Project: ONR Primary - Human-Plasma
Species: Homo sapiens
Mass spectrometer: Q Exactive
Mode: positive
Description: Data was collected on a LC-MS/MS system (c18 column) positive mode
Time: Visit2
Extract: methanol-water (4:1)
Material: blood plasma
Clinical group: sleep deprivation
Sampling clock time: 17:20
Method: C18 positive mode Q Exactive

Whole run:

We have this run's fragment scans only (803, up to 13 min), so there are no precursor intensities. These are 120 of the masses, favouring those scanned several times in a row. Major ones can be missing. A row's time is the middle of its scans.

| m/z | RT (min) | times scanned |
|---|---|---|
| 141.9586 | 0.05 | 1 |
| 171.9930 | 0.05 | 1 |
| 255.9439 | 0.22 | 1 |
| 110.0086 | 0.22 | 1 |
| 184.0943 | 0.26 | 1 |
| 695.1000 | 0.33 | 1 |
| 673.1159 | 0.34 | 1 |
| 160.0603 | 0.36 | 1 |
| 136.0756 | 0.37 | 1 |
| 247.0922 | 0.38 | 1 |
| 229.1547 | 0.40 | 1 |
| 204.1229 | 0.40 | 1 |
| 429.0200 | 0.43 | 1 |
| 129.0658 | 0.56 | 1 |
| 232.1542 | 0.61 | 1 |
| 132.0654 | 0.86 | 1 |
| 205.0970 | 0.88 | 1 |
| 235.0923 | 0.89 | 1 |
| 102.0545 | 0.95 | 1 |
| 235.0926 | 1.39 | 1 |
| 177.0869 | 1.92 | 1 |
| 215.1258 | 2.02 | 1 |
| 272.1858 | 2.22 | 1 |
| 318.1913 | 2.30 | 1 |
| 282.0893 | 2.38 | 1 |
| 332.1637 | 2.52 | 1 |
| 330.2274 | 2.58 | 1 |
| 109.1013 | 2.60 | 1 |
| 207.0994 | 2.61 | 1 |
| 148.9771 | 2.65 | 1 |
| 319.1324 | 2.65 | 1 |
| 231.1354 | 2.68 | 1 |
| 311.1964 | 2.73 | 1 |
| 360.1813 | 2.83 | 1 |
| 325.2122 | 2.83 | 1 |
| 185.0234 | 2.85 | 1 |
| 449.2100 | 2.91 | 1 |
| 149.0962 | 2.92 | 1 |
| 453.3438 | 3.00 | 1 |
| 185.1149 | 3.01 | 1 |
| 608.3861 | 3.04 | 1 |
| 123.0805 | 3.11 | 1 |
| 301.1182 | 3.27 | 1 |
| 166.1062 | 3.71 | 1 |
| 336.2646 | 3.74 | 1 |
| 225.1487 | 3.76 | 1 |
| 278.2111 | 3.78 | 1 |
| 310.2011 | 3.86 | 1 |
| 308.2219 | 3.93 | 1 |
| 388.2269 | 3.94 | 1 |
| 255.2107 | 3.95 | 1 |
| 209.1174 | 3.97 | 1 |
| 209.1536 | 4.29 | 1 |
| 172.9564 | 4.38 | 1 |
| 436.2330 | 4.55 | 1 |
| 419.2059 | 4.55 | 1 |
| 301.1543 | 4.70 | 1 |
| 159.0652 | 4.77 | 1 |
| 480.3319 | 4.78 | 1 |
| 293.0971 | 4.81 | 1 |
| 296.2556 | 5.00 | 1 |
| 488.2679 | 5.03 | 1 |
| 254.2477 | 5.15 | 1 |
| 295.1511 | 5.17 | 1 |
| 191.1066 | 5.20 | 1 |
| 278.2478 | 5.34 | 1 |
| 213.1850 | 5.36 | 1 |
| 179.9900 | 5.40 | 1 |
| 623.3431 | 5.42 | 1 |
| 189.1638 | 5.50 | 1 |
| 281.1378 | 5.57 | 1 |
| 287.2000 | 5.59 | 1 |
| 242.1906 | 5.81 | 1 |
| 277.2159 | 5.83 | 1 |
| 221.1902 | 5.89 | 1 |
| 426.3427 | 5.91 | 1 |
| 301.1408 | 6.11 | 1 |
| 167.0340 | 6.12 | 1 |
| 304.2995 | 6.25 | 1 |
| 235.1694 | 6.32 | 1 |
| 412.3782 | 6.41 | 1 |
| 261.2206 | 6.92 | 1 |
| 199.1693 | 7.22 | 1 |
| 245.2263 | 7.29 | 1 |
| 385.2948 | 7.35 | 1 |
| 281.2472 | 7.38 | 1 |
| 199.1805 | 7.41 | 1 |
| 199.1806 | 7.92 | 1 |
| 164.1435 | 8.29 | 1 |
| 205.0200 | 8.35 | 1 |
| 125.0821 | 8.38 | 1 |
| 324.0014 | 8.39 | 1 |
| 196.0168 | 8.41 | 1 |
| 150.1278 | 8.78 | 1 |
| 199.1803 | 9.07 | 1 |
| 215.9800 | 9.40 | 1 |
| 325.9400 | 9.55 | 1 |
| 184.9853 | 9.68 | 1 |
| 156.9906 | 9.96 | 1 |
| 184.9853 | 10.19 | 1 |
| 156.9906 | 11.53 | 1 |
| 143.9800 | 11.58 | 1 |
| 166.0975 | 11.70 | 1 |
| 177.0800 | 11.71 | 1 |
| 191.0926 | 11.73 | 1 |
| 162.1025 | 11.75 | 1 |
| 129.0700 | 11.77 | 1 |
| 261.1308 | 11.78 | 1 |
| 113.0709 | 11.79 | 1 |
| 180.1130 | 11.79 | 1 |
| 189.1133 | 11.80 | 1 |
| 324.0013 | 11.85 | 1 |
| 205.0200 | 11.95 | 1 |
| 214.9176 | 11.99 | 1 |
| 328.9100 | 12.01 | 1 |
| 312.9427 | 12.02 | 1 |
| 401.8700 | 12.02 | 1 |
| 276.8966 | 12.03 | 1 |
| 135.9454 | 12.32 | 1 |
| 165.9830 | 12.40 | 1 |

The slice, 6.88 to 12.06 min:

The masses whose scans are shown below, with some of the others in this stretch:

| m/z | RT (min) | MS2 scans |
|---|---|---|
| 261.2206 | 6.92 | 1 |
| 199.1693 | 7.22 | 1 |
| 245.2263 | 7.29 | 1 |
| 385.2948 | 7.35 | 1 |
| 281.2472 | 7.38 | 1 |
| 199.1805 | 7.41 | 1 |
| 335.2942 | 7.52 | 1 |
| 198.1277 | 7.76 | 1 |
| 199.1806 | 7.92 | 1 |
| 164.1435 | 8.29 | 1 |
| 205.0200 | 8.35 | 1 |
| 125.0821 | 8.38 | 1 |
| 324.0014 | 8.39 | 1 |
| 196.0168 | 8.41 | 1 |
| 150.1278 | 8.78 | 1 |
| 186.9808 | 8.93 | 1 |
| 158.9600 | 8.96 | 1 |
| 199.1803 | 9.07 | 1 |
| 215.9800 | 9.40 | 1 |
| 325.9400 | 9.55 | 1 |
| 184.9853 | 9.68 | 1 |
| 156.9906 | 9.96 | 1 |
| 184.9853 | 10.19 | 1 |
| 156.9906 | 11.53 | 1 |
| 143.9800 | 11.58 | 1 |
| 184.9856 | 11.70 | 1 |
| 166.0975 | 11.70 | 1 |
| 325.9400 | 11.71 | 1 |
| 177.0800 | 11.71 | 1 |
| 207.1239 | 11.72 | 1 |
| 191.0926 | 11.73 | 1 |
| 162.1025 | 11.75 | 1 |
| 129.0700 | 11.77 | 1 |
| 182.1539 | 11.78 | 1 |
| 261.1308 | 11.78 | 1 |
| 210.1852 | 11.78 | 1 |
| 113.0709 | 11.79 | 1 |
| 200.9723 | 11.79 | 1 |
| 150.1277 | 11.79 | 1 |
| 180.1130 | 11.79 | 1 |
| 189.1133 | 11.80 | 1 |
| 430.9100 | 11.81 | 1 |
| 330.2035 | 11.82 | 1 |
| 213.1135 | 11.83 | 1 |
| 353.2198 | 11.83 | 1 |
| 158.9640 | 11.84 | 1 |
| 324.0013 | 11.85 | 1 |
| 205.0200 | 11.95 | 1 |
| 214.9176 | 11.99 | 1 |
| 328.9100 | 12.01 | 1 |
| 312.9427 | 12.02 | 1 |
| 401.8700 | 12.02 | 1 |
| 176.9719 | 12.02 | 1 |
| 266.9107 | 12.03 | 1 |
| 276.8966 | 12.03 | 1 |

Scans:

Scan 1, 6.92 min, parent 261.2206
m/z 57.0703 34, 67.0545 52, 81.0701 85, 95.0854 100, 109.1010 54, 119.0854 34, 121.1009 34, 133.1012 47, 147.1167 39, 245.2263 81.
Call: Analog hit: 2,4,6-Tri-tert-butylphenol | CC(C)(C)c1cc(C(C)(C)C)c(O)c(C(C)(C)C)c1 | [M+H]+ | delta -2.0157 | -H2. So [M+H]+ of C18H28O. Suggests two fewer hydrogens (one more ring or double bond). The link is tentative.
Peaks:
- 147.1167: C11H15+
- 133.1012: C10H13+
- 121.1009: C9H13+
- 119.0854: C9H11+
- 109.1010: C8H13+
- 95.0854: C7H11+
- 81.0701: C6H9+
- 67.0545: C5H7+
- 57.0703: C4H9+

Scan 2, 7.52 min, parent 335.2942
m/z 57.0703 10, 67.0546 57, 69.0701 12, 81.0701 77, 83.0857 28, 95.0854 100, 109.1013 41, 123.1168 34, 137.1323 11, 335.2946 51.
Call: Ion formula C22H39O2+; adduct and structure open. Estimated probability 1.00.
Peaks:
- 335.2946: precursor
- 137.1323: C10H17+
- 123.1168: C9H15+
- 109.1013: C8H13+
- 95.0854: C7H11+
- 83.0857: C6H11+
- 81.0701: C6H9+
- 69.0701: C5H9+
- 67.0546: C5H7+
- 57.0703: C4H9+

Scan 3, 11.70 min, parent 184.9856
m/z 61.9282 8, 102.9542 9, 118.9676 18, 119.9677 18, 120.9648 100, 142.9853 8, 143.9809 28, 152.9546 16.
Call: Likely inorganic or metal-containing ion. Estimated probability 0.80.

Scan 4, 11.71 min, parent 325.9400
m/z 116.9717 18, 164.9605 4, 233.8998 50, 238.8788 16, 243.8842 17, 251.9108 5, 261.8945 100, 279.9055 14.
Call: Likely inorganic or metal-containing ion. Estimated probability 0.80.

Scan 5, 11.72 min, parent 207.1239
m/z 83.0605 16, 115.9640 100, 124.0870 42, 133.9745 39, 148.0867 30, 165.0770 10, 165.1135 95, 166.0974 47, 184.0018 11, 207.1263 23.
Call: Ion formula C10H15N4O+; adduct and structure open. Estimated probability 0.95.
Peaks:
- 207.1263: precursor
- 166.0974: C8H12N3O+
- 165.1135: C8H13N4+
- 165.0770: C7H9N4O+
- 148.0867: C8H10N3+
- 124.0870: C6H10N3+
- 83.0605: C4H7N2+

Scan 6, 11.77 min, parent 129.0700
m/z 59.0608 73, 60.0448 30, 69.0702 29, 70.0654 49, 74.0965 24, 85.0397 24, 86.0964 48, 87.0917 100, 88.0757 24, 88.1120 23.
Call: No annotation.

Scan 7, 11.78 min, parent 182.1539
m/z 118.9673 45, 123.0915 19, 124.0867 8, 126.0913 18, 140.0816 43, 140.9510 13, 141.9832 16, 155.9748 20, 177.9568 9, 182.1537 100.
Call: Tentative composition C11H20NO+. This ion alone may not settle the call.

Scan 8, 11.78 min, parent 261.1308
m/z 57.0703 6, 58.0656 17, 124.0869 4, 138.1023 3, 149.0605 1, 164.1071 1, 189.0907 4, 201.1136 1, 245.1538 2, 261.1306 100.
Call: Tentative composition C10H22NaO6+. This ion alone may not settle the call.

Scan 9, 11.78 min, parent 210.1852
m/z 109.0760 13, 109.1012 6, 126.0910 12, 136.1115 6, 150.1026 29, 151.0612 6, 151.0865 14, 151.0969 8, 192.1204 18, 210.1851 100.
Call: Tentative composition C13H24NO+. This scan alone may not settle the call.

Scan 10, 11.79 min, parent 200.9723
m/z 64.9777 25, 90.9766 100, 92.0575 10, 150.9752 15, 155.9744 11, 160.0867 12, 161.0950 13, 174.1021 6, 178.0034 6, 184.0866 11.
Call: Likely inorganic or metal-containing ion. This scan alone may not settle the call. Estimated probability 0.78.

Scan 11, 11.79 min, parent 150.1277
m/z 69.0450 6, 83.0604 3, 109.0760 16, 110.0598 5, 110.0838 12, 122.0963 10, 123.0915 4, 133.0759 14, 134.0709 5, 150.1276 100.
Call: Ion formula C10H16N+; adduct and structure open.

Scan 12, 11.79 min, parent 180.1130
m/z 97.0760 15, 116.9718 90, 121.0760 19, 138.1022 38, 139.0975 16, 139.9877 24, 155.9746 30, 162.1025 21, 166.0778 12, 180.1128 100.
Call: Tentative composition C9H14N3O+.

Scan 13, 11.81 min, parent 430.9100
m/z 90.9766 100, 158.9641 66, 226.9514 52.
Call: Likely salt cluster ion. Estimated probability 0.80.

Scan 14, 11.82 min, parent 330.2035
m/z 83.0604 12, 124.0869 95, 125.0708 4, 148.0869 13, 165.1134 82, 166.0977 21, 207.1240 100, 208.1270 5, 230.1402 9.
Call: Tentative composition C16H24N7O+. This ion alone may not settle the call. Estimated probability 0.61.
Peaks:
- 230.1402: C12H16N5+
- 207.1240: C10H15N4O+
- 166.0977: C8H12N3O+
- 165.1134: C8H13N4+
- 148.0869: C8H10N3+
- 125.0708: C6H9N2O+
- 124.0869: C6H10N3+
- 83.0604: C4H7N2+

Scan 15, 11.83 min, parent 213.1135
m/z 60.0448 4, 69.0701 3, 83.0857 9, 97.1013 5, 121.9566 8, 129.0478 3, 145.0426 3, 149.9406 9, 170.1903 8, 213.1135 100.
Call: Likely inorganic or metal-containing ion. This scan alone may not settle the call. Estimated probability 0.78.

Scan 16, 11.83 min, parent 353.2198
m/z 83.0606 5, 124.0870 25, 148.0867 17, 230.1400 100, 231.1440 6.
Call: Tentative composition C18H25N8+. This ion alone may not settle the call. Estimated probability 0.63.
Peaks:
- 230.1400: C12H16N5+
- 148.0867: C8H10N3+
- 124.0870: C6H10N3+
- 83.0606: C4H7N2+

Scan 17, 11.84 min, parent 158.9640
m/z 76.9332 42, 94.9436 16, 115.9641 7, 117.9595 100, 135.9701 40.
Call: Likely salt cluster ion. Estimated probability 0.80.

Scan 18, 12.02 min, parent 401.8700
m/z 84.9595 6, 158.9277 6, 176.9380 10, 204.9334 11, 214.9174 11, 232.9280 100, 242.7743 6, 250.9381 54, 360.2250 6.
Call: Likely inorganic or metal-containing ion. Estimated probability 0.80.

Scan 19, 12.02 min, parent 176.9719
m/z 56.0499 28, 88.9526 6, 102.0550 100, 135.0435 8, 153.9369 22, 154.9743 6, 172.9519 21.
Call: Likely inorganic or metal-containing ion. This scan alone may not settle the call. Estimated probability 0.78.

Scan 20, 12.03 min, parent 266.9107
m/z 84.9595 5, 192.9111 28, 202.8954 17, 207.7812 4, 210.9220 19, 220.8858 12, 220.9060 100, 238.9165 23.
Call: Neutral losses: CO to 238.9165, CH2O2 to 220.9060, CH2O2 + H2O to 202.8954, C2H2O3 to 192.9111.

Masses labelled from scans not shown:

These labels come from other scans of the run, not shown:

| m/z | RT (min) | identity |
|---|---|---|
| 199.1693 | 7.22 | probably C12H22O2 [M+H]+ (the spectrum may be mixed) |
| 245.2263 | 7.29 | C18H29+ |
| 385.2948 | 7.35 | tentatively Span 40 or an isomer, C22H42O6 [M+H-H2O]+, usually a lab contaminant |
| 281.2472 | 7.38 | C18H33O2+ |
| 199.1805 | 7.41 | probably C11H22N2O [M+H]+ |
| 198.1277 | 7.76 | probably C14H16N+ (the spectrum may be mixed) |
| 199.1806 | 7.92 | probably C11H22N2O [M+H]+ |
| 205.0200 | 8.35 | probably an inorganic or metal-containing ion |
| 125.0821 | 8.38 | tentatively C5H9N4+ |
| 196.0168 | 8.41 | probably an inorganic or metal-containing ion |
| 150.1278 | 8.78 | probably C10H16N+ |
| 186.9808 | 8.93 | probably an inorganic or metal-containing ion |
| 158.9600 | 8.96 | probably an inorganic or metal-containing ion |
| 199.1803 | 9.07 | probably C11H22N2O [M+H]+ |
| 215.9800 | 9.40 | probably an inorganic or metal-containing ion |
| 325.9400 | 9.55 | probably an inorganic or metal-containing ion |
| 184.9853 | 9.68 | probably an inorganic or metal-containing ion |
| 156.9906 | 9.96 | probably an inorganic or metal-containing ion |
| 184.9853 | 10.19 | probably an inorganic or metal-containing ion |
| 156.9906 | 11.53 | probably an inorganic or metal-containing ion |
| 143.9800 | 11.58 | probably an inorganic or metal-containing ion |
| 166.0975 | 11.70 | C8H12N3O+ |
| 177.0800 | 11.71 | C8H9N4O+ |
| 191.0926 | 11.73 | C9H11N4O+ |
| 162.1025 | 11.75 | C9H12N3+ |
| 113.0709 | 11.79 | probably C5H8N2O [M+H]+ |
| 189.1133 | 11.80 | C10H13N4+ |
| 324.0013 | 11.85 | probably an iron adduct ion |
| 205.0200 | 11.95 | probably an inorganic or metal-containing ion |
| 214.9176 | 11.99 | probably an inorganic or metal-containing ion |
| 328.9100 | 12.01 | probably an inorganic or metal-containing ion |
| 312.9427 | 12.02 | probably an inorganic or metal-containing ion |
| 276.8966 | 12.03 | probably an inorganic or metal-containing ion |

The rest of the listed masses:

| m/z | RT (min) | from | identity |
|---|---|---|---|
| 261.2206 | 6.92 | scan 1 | probably C18H28O [M+H]+ |
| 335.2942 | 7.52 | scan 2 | C22H39O2+ |
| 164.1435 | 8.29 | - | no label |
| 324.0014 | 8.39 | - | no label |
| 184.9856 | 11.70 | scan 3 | probably an inorganic or metal-containing ion |
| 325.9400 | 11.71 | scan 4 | probably an inorganic or metal-containing ion |
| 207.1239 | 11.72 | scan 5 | C10H15N4O+ |
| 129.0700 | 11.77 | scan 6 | no label |
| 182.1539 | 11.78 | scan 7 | tentatively C11H20NO+ |
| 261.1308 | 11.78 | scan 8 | tentatively C10H22NaO6+ |
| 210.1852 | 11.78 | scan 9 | tentatively C13H24NO+ |
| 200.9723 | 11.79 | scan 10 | probably an inorganic or metal-containing ion |
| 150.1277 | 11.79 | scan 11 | probably C10H16N+ |
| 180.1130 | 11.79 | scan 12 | tentatively C9H14N3O+ |
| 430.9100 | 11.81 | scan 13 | probably a salt cluster ion |
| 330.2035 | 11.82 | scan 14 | tentatively C16H24N7O+ |
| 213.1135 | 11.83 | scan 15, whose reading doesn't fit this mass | no label |
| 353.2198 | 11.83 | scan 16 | tentatively C18H25N8+ |
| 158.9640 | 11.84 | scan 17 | probably a salt cluster ion |
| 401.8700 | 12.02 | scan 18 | probably an inorganic or metal-containing ion |
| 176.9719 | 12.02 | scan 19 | probably an inorganic or metal-containing ion |
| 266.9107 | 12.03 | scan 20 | no label |